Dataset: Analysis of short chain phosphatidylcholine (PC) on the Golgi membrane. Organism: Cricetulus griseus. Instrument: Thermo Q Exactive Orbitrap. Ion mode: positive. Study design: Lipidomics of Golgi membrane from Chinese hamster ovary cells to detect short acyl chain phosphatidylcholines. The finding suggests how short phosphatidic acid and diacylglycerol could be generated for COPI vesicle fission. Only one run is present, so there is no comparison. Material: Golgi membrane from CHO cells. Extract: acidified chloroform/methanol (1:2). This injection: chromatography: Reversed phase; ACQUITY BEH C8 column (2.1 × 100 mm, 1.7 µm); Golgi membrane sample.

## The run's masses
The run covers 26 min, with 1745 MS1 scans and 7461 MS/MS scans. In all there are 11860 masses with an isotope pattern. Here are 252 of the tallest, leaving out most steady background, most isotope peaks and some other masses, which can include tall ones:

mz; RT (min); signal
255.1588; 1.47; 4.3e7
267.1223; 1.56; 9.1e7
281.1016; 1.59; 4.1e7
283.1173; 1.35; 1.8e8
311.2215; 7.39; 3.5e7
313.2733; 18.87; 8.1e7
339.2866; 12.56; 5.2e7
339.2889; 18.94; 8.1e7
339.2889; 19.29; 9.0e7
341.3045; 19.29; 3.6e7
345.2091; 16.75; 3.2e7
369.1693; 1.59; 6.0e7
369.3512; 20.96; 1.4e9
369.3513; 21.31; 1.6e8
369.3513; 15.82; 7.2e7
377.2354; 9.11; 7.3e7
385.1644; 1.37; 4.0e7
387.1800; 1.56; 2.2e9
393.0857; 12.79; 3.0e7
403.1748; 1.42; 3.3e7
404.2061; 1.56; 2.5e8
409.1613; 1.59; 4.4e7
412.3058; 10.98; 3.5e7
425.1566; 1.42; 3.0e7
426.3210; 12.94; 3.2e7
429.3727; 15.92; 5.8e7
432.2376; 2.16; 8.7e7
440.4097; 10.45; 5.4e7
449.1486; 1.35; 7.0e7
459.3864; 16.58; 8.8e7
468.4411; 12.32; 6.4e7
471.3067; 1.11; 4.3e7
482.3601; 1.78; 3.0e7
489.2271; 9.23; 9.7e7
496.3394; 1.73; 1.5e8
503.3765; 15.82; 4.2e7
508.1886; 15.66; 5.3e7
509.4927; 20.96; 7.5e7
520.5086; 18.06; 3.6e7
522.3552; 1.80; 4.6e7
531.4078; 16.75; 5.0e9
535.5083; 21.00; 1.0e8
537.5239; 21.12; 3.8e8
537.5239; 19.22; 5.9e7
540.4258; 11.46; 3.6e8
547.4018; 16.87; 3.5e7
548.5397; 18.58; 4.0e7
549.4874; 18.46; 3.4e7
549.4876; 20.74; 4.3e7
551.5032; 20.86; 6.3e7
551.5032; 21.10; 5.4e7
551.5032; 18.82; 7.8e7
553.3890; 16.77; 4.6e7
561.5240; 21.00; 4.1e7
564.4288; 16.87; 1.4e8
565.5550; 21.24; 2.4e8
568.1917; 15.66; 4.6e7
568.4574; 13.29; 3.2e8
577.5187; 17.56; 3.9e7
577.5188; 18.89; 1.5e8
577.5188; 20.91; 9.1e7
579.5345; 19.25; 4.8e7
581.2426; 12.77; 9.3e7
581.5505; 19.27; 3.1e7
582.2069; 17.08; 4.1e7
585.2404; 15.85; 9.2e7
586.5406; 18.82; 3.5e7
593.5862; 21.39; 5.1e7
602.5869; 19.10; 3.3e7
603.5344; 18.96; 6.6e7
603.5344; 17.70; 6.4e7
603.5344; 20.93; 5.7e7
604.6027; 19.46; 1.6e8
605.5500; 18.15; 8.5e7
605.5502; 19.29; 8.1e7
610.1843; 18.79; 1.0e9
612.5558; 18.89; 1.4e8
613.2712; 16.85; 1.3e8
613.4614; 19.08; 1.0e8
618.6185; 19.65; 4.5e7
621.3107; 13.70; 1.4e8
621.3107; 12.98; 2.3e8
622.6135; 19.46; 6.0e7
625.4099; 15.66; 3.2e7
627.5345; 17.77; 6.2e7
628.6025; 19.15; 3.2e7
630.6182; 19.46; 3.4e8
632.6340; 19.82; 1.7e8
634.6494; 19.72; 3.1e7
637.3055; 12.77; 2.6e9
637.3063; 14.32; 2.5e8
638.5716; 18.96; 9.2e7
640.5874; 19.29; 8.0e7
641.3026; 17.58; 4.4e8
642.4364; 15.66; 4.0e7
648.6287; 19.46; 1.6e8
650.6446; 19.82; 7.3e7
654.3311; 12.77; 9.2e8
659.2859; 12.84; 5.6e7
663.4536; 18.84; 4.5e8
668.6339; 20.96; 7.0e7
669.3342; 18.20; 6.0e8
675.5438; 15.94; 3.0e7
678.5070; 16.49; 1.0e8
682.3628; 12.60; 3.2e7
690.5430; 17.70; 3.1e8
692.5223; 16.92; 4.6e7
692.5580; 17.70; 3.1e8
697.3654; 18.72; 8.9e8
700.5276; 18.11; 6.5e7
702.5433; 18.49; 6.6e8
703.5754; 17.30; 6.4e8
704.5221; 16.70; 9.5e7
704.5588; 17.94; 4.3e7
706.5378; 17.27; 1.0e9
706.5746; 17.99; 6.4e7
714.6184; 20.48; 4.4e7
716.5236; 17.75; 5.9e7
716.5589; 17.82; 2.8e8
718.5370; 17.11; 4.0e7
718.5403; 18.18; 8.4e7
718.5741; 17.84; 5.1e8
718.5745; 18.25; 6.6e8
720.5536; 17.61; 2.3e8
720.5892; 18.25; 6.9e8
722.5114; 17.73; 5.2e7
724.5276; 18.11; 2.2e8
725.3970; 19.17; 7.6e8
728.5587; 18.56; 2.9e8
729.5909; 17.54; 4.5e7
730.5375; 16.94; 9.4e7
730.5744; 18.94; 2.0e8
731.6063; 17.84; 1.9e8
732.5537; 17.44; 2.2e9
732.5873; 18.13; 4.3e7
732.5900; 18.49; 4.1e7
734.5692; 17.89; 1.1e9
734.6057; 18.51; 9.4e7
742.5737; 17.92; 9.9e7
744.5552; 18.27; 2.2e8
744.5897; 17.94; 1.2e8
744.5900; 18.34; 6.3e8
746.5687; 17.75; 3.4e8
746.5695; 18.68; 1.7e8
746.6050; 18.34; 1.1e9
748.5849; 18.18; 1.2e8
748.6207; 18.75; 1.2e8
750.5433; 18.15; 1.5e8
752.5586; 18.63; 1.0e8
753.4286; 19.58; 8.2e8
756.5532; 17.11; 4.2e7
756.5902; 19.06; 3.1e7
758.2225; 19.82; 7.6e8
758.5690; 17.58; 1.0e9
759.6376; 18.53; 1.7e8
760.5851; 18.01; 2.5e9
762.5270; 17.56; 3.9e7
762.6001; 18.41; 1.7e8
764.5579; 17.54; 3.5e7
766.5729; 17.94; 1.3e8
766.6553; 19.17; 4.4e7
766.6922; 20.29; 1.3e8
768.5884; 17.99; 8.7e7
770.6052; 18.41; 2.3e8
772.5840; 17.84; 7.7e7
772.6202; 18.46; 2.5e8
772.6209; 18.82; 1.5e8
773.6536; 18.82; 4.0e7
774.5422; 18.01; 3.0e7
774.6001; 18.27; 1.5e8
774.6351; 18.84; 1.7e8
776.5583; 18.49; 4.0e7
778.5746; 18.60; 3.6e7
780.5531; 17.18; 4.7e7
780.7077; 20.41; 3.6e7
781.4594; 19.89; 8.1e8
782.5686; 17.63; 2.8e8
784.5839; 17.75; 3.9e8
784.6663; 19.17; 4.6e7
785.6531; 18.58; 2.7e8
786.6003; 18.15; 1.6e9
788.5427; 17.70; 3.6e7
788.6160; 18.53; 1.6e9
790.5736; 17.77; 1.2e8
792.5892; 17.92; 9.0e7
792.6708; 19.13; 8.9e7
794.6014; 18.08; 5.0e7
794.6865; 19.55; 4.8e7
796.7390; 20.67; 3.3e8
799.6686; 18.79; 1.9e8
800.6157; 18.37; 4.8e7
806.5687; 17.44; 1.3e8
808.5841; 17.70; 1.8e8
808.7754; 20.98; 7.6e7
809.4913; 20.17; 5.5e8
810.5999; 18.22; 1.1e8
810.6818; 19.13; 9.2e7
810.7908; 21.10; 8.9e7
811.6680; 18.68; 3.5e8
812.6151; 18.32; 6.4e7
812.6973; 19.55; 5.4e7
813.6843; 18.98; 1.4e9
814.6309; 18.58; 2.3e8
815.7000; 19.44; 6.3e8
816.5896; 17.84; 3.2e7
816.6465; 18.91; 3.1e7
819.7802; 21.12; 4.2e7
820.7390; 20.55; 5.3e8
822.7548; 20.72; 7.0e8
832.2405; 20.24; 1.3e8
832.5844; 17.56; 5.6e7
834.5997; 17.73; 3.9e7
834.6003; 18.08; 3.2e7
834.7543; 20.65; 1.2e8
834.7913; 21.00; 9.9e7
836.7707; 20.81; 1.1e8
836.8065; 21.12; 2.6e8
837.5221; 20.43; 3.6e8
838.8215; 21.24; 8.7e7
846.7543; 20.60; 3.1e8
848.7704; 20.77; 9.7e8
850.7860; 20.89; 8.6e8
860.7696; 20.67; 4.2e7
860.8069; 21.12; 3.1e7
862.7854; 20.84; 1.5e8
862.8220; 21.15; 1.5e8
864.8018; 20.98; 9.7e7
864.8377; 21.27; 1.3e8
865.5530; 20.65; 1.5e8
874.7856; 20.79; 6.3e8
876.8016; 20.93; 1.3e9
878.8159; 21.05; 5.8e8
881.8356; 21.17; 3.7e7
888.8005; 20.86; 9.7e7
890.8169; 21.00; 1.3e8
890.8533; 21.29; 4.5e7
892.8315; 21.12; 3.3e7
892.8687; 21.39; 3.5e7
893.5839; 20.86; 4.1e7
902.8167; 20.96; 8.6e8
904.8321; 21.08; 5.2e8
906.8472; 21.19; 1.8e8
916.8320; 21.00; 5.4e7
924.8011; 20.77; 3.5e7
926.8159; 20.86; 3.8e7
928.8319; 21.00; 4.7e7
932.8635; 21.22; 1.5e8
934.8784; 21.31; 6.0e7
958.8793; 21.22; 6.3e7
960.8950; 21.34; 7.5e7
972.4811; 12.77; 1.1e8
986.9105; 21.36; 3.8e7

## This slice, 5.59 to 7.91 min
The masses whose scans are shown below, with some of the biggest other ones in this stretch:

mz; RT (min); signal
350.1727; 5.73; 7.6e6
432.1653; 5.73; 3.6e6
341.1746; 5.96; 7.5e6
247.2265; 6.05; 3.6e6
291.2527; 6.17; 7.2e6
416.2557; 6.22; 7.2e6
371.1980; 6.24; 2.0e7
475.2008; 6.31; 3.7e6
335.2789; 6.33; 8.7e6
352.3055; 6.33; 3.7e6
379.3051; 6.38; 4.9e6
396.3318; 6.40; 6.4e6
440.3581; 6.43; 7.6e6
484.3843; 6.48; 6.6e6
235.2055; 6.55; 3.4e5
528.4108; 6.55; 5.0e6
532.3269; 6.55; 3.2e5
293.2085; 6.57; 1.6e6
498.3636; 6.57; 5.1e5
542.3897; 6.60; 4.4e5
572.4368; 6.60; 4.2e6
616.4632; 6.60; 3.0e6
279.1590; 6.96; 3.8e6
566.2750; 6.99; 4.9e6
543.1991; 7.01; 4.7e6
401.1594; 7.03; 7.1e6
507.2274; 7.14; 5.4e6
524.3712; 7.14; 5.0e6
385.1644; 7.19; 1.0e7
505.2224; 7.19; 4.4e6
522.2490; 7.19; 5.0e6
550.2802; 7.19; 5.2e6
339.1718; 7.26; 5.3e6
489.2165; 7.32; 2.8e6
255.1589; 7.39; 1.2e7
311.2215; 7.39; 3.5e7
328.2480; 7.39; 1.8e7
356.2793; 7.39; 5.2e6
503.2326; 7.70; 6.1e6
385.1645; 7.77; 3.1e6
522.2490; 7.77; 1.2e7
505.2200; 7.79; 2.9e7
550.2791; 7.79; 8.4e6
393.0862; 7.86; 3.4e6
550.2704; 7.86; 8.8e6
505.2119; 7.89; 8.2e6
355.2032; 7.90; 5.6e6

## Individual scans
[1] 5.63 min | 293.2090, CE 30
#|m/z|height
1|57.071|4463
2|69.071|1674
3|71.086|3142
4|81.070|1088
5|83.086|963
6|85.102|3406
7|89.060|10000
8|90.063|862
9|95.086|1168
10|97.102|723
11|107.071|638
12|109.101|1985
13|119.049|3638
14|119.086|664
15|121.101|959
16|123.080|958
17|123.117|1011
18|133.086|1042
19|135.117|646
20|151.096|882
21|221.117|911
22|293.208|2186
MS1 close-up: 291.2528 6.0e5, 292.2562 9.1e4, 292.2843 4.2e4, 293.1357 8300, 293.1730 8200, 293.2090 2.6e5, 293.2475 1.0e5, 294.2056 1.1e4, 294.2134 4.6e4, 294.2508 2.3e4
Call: Ion formula probably C18H29O3+. Estimated probability 0.63.
Peaks:
- m/z 293.208 C18H29O3+ (precursor)
- m/z 221.117 C13H17O3+ loss of C5H12
- m/z 135.117 C10H15+
- m/z 123.080 C8H11O+
- m/z 121.101 C9H13+
- m/z 119.086 C9H11+
- m/z 119.049 C8H7O+
- m/z 109.101 C8H13+
- m/z 107.071 C4H11O3+
- m/z 97.102 C7H13+
- m/z 95.086 C7H11+
- m/z 85.102 C6H13+
- m/z 83.086 C6H11+
- m/z 81.070 C6H9+
- m/z 71.086 C5H11+
- m/z 69.071 C5H9+
- m/z 57.071 C4H9+

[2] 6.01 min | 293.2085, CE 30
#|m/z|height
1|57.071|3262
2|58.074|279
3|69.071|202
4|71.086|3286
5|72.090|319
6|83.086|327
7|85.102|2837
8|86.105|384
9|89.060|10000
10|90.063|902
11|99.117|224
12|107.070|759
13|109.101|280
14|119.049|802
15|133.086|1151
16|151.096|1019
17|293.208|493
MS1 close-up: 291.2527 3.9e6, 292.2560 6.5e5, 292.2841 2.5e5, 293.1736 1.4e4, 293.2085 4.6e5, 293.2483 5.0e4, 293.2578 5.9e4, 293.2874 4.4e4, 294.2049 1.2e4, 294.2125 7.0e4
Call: Composition C16H30NaO3+; not identified further. This ion alone may not settle the call. Estimated probability 0.97.
Peaks:
- m/z 293.208 C16H30NaO3+ (precursor)
- m/z 107.070 C4H11O3+
- m/z 85.102 C6H13+
- m/z 71.086 C5H11+
- m/z 57.071 C4H9+

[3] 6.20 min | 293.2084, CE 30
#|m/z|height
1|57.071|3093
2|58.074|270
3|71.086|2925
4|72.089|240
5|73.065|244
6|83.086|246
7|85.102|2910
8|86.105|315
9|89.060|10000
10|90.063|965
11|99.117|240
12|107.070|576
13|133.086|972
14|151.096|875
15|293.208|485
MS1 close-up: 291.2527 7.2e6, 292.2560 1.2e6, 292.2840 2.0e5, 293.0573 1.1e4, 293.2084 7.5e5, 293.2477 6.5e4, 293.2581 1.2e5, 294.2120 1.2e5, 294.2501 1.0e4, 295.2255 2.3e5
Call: Ion formula probably C16H30NaO3+. This ion alone may not settle the call. Estimated probability 0.74.
Peaks:
- m/z 293.208 C16H30NaO3+ (precursor)
- m/z 107.070 C4H11O3+
- m/z 85.102 C6H13+
- m/z 71.086 C5H11+
- m/z 57.071 C4H9+

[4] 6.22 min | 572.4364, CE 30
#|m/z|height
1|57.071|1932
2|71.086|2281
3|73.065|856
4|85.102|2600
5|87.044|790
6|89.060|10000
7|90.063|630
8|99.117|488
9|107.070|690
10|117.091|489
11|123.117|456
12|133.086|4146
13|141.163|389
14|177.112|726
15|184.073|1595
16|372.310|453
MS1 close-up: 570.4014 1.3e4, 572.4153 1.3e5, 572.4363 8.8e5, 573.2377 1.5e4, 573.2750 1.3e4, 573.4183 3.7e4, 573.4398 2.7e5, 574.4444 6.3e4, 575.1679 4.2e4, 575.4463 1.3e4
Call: Tentatively CCCCCCCCCCOCCOCCOCCOCCOCCOCCOCCOCCOCCO or a related isomer (C28H58O10, [M+NH4]+). Estimated probability 0.52. Likely class: Organooxygen compounds.
Peaks:
- m/z 177.112 C8H17O4+
- m/z 133.086 C6H13O3+
- m/z 117.091 C6H13O2+
- m/z 107.070 C4H11O3+
- m/z 99.117 C7H15+
- m/z 89.060 C4H9O2+
- m/z 87.044 C4H7O2+
- m/z 85.102 C6H13+
- m/z 73.065 C4H9O+
- m/z 71.086 C5H11+
- m/z 57.071 C4H9+

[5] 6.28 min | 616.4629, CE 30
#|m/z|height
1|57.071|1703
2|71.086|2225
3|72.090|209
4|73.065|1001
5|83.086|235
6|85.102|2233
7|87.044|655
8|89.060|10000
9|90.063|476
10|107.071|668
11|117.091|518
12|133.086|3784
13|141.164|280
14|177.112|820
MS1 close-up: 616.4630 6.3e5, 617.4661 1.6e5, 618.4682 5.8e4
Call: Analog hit: Polidocanol | CCCCCCCCCCCCOCCOCCOCCOCCOCCOCCOCCOCCOCCO | [M+NH4]+ | delta +15.9949 | +O. Likely C30H62O11, observed as [M+NH4]+. Likely change: an extra oxygen (hydroxylated or oxidized form). The formula is firmer than the structure.
Peaks:
- m/z 177.112 C8H17O4+
- m/z 133.086 C6H13O3+
- m/z 117.091 C6H13O2+
- m/z 107.071 C4H11O3+
- m/z 89.060 C4H9O2+
- m/z 87.044 C4H7O2+
- m/z 85.102 C6H13+
- m/z 83.086 C6H11+
- m/z 73.065 C4H9O+
- m/z 71.086 C5H11+
- m/z 57.071 C4H9+

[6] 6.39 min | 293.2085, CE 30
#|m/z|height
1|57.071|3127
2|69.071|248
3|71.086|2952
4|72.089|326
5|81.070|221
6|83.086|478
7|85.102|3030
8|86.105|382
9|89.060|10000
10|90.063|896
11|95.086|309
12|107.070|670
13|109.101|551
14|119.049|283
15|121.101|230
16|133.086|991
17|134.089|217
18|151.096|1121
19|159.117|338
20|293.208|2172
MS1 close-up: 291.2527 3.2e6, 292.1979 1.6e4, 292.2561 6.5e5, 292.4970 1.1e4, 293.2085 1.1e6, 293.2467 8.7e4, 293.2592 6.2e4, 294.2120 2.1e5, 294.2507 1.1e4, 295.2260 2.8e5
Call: Composition C16H30NaO3+; not identified further. This ion alone may not settle the call. Estimated probability 0.96.
Peaks:
- m/z 293.208 C16H30NaO3+ (precursor)
- m/z 109.101 C8H13+
- m/z 107.070 C4H11O3+
- m/z 85.102 C6H13+
- m/z 83.086 C6H11+
- m/z 71.086 C5H11+
- m/z 57.071 C4H9+

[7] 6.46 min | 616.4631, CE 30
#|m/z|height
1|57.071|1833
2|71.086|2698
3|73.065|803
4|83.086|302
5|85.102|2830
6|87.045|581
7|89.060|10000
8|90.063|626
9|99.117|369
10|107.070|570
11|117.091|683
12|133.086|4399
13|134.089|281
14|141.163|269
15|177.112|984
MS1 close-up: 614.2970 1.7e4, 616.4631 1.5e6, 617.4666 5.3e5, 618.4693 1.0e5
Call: Ion C30H66NO11+, likely [M+NH4]+ of C30H62O11; structure open. Estimated probability 0.99. Likely class: Organooxygen compounds.
Possible structures for C30H62O11 [M+NH4]+ (probability):
- CCCCCCCCCCOCCOCCOCCOCCOCCOCCOCCOCCOCCOCCO: 0.46
- other: 0.54
Peaks:
- m/z 177.112 C8H17O4+
- m/z 133.086 C6H13O3+
- m/z 117.091 C6H13O2+
- m/z 107.070 C4H11O3+
- m/z 89.060 C4H9O2+
- m/z 87.045 C4H7O2+
- m/z 85.102 C6H13+
- m/z 73.065 C4H9O+
- m/z 71.086 C5H11+
- m/z 57.071 C4H9+

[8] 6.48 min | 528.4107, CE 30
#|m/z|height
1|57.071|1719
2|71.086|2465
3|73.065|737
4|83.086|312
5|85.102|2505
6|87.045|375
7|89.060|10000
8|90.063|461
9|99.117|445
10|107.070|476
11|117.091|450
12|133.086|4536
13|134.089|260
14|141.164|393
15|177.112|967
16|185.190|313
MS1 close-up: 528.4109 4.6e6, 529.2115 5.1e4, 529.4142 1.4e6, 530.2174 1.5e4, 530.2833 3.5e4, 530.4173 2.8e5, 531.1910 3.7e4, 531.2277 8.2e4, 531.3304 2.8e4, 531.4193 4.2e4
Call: [M+NH4]+ of C26H54O9; probably CCCCCCCCCCOCCOCCOCCOCCOCCOCCOCCOCCO or a near isomer. Estimated probability 0.71.
Peaks:
- m/z 177.112 C8H17O4+
- m/z 133.086 C6H13O3+
- m/z 117.091 C6H13O2+
- m/z 107.070 C4H11O3+
- m/z 99.117 C7H15+
- m/z 89.060 C4H9O2+
- m/z 85.102 C6H13+
- m/z 73.065 C4H9O+
- m/z 71.086 C5H11+
- m/z 57.071 C4H9+

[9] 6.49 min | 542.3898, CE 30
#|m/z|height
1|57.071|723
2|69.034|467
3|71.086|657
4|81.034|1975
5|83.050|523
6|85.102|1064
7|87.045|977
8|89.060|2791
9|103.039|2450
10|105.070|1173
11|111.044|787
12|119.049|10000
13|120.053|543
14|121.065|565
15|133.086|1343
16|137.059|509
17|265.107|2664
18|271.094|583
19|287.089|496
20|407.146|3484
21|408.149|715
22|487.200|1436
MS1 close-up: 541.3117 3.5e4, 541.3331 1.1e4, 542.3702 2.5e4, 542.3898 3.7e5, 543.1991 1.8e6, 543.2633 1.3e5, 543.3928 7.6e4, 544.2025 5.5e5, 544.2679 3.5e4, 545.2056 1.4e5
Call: Ion formula probably C26H56NO10+. This spectrum alone may not be enough to confirm it. Estimated probability 0.74.
Peaks:
- m/z 137.059 C8H9O2+
- m/z 133.086 C6H13O3+
- m/z 121.065 C8H9O+
- m/z 119.049 C8H7O+
- m/z 111.044 C6H7O2+
- m/z 105.070 C8H9+
- m/z 103.039 C4H7O3+
- m/z 89.060 C4H9O2+
- m/z 87.045 C4H7O2+
- m/z 85.102 C6H13+
- m/z 83.050 C5H7O+
- m/z 81.034 C5H5O+
- m/z 71.086 C5H11+
- m/z 69.034 C4H5O+
- m/z 57.071 C4H9+

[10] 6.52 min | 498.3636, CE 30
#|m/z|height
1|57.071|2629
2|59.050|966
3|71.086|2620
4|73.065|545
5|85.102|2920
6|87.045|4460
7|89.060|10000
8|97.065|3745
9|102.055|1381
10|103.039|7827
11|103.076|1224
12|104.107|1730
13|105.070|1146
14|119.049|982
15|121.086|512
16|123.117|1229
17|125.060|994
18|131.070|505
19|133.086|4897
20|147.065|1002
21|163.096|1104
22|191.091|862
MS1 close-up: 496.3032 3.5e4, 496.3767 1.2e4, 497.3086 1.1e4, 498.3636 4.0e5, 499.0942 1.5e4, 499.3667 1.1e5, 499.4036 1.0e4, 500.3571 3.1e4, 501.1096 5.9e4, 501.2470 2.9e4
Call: Tentatively CCCCCCCCCCOCCOCCOCCOCCOCCOCCOCC(=O)O or a related isomer (C24H48O9, [M+NH4]+). Estimated probability 0.56.
Peaks:
- m/z 191.091 C8H15O5+
- m/z 163.096 C7H15O4+
- m/z 147.065 C6H11O4+
- m/z 133.086 C6H13O3+
- m/z 131.070 C6H11O3+
- m/z 125.060 C7H9O2+
- m/z 121.086 C5H13O3+
- m/z 119.049 C8H7O+
- m/z 105.070 C8H9+
- m/z 103.076 C5H11O2+
- m/z 103.039 C4H7O3+
- m/z 97.065 C6H9O+
- m/z 89.060 C4H9O2+
- m/z 87.045 C4H7O2+
- m/z 85.102 C6H13+
- m/z 73.065 C4H9O+
- m/z 71.086 C5H11+
- m/z 59.050 C3H7O+
- m/z 57.071 C4H9+

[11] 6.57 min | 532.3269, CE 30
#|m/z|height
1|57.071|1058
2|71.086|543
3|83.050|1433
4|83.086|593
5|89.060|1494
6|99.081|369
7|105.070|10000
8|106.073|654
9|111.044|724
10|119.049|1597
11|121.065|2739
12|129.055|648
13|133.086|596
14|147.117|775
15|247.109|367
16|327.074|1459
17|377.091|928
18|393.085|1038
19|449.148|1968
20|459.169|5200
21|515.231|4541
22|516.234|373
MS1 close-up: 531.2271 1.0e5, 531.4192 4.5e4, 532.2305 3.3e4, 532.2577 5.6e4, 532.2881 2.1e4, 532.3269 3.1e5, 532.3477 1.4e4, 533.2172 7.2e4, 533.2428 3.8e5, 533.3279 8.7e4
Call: Fragments with one fitting formula: 147.117 C11H15+, 133.086 C6H13O3+, 129.055 C6H9O3+, 121.065 C8H9O+, 111.044 C6H7O2+, 105.070 C8H9+, 89.060 C4H9O2+, 83.086 C6H11+, 83.050 C5H7O+, 71.086 C5H11+.

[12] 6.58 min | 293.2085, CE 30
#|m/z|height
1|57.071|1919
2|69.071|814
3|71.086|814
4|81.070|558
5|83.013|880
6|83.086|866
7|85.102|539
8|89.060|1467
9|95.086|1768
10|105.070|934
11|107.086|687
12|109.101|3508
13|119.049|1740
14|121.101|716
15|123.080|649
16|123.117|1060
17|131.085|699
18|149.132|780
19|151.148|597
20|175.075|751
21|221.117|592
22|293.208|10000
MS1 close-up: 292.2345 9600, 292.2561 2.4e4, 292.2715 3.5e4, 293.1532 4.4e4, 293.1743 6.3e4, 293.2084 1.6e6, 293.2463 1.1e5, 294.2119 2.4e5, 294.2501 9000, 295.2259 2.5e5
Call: Composition C16H30NaO3+; not identified further. This ion alone may not settle the call. Estimated probability 0.97.
Peaks:
- m/z 293.208 C16H30NaO3+ (precursor)
- m/z 151.148 C11H19+
- m/z 149.132 C11H17+
- m/z 131.085 C10H11+
- m/z 123.080 C8H11O+
- m/z 121.101 C9H13+
- m/z 109.101 C8H13+
- m/z 107.086 C8H11+
- m/z 105.070 C8H9+
- m/z 95.086 C7H11+
- m/z 85.102 C6H13+
- m/z 83.086 C6H11+
- m/z 83.013 C4H3O2+
- m/z 81.070 C6H9+
- m/z 71.086 C5H11+
- m/z 69.071 C5H9+
- m/z 57.071 C4H9+

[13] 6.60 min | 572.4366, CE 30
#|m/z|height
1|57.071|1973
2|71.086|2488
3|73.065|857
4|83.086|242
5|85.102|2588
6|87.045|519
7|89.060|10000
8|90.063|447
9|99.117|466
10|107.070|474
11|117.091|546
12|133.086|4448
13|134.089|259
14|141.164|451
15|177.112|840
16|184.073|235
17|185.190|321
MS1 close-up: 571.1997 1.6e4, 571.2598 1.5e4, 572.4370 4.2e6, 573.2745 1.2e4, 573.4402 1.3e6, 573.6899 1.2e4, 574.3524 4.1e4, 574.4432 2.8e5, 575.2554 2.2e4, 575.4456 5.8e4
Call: Tentatively CCCCCCCCCCOCCOCCOCCOCCOCCOCCOCCOCCOCCO or a related isomer (C28H58O10, [M+NH4]+). Estimated probability 0.54. Likely class: Organooxygen compounds.
Peaks:
- m/z 177.112 C8H17O4+
- m/z 141.164 C10H21+
- m/z 133.086 C6H13O3+
- m/z 117.091 C6H13O2+
- m/z 107.070 C4H11O3+
- m/z 99.117 C7H15+
- m/z 89.060 C4H9O2+
- m/z 87.045 C4H7O2+
- m/z 85.102 C6H13+
- m/z 73.065 C4H9O+
- m/z 71.086 C5H11+
- m/z 57.071 C4H9+

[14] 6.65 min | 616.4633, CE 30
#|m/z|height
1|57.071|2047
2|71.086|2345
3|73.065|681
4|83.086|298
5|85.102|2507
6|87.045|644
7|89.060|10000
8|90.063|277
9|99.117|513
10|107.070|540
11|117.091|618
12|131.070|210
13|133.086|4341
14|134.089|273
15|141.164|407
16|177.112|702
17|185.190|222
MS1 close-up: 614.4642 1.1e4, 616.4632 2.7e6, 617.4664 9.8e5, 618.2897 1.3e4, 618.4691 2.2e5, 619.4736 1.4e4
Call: Level 3: related to the [M+NH4]+ ion of Polidocanol, CCCCCCCCCCCCOCCOCCOCCOCCOCCOCCOCCOCCOCCO, with +O (+15.9949 Da). That gives C30H62O11 ([M+NH4]+). Probably an extra oxygen (hydroxylated or oxidized form); the site is not known. The link is tentative.
Peaks:
- m/z 185.190 C12H25O+
- m/z 177.112 C8H17O4+
- m/z 133.086 C6H13O3+
- m/z 131.070 C6H11O3+
- m/z 117.091 C6H13O2+
- m/z 107.070 C4H11O3+
- m/z 99.117 C7H15+
- m/z 89.060 C4H9O2+
- m/z 87.045 C4H7O2+
- m/z 85.102 C6H13+
- m/z 83.086 C6H11+
- m/z 73.065 C4H9O+
- m/z 71.086 C5H11+
- m/z 57.071 C4H9+

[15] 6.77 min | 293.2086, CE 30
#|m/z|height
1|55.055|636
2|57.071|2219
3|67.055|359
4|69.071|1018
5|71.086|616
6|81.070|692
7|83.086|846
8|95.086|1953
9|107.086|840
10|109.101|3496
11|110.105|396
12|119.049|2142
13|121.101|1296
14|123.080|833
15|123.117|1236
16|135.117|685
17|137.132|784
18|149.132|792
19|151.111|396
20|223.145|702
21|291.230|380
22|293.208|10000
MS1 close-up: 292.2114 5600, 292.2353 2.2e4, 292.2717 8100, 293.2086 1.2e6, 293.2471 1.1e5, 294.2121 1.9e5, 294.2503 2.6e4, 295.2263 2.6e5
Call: Fragments with one fitting formula: 137.132 C10H17+, 109.101 C8H13+, 95.086 C7H11+, 83.086 C6H11+, 81.070 C6H9+, 71.086 C5H11+, 69.071 C5H9+, 67.055 C5H7+.

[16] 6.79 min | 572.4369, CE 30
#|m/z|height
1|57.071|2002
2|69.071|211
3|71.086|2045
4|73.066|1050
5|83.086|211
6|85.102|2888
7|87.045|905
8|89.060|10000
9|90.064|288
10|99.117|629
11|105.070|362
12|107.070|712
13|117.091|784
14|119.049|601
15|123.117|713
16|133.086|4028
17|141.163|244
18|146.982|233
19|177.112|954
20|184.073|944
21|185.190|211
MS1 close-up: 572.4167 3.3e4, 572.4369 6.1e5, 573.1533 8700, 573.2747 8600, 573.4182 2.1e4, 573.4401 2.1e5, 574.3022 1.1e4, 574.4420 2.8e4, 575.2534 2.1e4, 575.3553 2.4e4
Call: Tentatively CCCCCCCCCCOCCOCCOCCOCCOCCOCCOCCOCCOCCO or a related isomer (C28H58O10, [M+NH4]+). Estimated probability 0.52. Likely class: Organooxygen compounds.
Peaks:
- m/z 177.112 C8H17O4+
- m/z 133.086 C6H13O3+
- m/z 119.049 C8H7O+
- m/z 117.091 C6H13O2+
- m/z 107.070 C4H11O3+
- m/z 99.117 C7H15+
- m/z 89.060 C4H9O2+
- m/z 87.045 C4H7O2+
- m/z 85.102 C6H13+
- m/z 73.066 C4H9O+
- m/z 71.086 C5H11+
- m/z 57.071 C4H9+

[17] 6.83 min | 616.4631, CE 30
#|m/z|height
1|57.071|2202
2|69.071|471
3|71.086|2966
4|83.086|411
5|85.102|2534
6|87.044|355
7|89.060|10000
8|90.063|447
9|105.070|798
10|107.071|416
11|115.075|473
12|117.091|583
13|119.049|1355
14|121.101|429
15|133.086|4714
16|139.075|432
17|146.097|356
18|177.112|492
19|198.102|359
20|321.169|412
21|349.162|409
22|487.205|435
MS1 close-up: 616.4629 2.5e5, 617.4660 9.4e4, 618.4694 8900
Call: Ion C30H66NO11+, likely [M+NH4]+ of C30H62O11; structure open. Estimated probability 0.94. Likely class: Organooxygen compounds.
Possible structures for C30H62O11 [M+NH4]+ (probability):
- CCCCCCCCCCOCCOCCOCCOCCOCCOCCOCCOCCOCCOCCO: 0.46
- other: 0.54
Peaks:
- m/z 321.169 C18H25O5+
- m/z 177.112 C8H17O4+
- m/z 139.075 C8H11O2+
- m/z 133.086 C6H13O3+
- m/z 121.101 C9H13+
- m/z 119.049 C8H7O+
- m/z 117.091 C6H13O2+
- m/z 115.075 C6H11O2+
- m/z 107.071 C4H11O3+
- m/z 105.070 C8H9+
- m/z 89.060 C4H9O2+
- m/z 85.102 C6H13+
- m/z 83.086 C6H11+
- m/z 71.086 C5H11+
- m/z 69.071 C5H9+
- m/z 57.071 C4H9+

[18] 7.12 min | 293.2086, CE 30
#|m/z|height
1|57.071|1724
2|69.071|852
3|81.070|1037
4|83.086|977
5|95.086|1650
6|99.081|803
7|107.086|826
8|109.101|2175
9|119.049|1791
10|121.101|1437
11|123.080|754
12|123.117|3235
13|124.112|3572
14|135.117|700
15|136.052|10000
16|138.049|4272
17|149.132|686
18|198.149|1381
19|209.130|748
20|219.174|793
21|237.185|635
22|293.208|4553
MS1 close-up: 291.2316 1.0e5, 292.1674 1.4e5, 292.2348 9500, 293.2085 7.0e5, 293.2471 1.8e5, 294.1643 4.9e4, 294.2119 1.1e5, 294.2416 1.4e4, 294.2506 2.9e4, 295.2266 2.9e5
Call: Fragments with one fitting formula: 109.101 C8H13+, 99.081 C6H11O+, 95.086 C7H11+, 83.086 C6H11+, 81.070 C6H9+, 69.071 C5H9+.

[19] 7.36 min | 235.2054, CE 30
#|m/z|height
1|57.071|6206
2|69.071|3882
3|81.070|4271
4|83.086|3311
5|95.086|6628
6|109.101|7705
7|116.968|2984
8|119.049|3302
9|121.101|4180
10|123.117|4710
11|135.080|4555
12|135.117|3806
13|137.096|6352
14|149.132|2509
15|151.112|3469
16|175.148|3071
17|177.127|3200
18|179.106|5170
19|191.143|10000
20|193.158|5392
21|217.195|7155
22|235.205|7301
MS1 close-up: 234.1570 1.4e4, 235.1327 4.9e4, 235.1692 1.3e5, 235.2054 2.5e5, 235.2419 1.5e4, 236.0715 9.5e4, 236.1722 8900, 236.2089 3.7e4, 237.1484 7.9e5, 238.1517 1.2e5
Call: Ion C16H27O+, likely [M+H]+ of C16H26O; structure open. Estimated probability 0.85.
Peaks:
- m/z 235.205 C16H27O+ (precursor)
- m/z 217.195 C16H25+ loss of H2O
- m/z 193.158 C13H21O+ loss of C3H6
- m/z 191.143 C13H19O+ loss of C3H8
- m/z 177.127 C12H17O+ loss of C4H10
- m/z 175.148 C13H19+ loss of C3H8O
- m/z 151.112 C10H15O+ loss of C6H12
- m/z 149.132 C11H17+ loss of C5H10O
- m/z 137.096 C9H13O+ loss of C7H14
- m/z 135.117 C10H15+
- m/z 135.080 C9H11O+
- m/z 121.101 C9H13+
- m/z 109.101 C8H13+
- m/z 95.086 C7H11+
- m/z 83.086 C6H11+
- m/z 81.070 C6H9+
- m/z 69.071 C5H9+
- m/z 57.071 C4H9+

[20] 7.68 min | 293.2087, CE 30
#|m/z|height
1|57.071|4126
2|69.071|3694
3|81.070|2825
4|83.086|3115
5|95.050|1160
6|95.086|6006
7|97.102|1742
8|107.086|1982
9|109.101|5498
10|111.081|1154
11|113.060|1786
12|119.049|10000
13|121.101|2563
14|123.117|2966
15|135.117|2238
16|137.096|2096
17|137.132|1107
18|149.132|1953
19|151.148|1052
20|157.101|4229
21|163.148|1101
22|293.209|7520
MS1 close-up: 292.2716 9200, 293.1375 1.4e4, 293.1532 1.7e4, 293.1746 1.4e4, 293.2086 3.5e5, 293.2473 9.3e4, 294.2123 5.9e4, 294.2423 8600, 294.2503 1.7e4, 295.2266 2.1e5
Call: Formula candidates: C16H30NaO3+ 0.36. Fragments with one fitting formula: 151.148 C11H19+, 113.060 C6H9O2+, 111.081 C7H11O+, 109.101 C8H13+, 97.102 C7H13+, 95.086 C7H11+, 83.086 C6H11+, 81.070 C6H9+, 69.071 C5H9+.

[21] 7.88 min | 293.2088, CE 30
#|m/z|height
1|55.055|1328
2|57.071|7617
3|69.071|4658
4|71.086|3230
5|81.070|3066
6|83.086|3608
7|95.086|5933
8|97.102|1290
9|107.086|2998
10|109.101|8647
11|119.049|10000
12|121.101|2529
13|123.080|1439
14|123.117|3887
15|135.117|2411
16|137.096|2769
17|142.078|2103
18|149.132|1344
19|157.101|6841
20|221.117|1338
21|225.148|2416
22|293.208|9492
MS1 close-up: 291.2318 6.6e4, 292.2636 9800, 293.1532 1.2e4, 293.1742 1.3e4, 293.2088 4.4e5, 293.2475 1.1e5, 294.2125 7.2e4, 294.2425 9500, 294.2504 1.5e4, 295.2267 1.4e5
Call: Fragments with one fitting formula: 109.101 C8H13+, 97.102 C7H13+, 95.086 C7H11+, 83.086 C6H11+, 81.070 C6H9+, 71.086 C5H11+, 69.071 C5H9+.

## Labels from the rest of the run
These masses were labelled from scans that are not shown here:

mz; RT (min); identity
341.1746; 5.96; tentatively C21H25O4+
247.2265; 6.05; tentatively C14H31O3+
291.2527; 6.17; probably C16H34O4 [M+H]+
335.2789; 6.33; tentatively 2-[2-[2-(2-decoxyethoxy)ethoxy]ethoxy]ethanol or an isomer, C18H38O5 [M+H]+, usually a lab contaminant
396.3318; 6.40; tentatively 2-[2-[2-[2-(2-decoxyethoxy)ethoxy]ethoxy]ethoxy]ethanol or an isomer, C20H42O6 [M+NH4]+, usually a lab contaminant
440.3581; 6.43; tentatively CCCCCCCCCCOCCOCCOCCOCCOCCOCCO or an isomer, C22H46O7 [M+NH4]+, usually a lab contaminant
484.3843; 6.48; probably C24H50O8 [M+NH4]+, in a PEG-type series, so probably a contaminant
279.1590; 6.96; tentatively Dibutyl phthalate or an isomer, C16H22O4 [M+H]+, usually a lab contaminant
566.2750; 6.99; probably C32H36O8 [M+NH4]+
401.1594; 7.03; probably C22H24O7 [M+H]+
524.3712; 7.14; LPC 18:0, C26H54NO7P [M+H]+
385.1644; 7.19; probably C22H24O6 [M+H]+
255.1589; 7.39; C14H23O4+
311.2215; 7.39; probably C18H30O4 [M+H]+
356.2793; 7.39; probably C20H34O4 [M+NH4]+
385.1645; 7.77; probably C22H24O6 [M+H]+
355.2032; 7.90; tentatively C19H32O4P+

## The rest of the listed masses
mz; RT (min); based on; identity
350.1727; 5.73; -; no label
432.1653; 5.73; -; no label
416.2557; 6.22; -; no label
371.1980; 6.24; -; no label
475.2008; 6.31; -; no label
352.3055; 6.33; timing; probably [M+NH4]+ of the molecule that gives 335.2789 (C18H38O5), usually a lab contaminant
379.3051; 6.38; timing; probably [M+H]+ of the molecule that gives 396.3318 (C20H42O6), usually a lab contaminant
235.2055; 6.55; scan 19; probably C16H26O [M+H]+
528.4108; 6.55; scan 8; likely CCCCCCCCCCOCCOCCOCCOCCOCCOCCOCCOCCO or an isomer, C26H54O9 [M+NH4]+, usually a lab contaminant
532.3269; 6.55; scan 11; no label
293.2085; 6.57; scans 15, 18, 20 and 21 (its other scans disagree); no label
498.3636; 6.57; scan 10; tentatively CCCCCCCCCCOCCOCCOCCOCCOCCOCCOCC(=O)O or an isomer, C24H48O9 [M+NH4]+, usually a lab contaminant
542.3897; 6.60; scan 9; tentatively C26H56NO10+
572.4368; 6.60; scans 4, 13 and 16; tentatively CCCCCCCCCCOCCOCCOCCOCCOCCOCCOCCOCCOCCO or an isomer, C28H58O10 [M+NH4]+, usually a lab contaminant
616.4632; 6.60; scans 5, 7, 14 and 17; probably C30H62O11 [M+NH4]+, in a PEG-type series, so probably a contaminant
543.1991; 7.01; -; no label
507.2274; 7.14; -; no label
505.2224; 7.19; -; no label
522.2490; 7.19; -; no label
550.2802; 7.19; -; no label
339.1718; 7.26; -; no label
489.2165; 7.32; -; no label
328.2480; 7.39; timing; probably [M+NH4]+ of the molecule that gives 311.2215 (C18H30O4)
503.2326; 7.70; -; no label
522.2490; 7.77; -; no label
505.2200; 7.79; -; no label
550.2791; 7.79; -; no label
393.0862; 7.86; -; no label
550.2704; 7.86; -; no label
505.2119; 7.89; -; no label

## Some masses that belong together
- At 6.33 min, 2 masses probably come from one molecule, tentatively 2-[2-[2-(2-decoxyethoxy)ethoxy]ethoxy]ethanol or an isomer (C18H38O5), usually a lab contaminant: 335.2789 [M+H]+ and 352.3055 [M+NH4]+.
- At 6.40 min, 2 masses probably come from one molecule, tentatively 2-[2-[2-[2-(2-decoxyethoxy)ethoxy]ethoxy]ethoxy]ethanol or an isomer (C20H42O6), usually a lab contaminant: 396.3318 [M+NH4]+ and 379.3051 [M+H]+.
- At 7.39 min, 2 masses probably come from one molecule, C18H30O4: 311.2215 [M+H]+ and 328.2480 [M+NH4]+.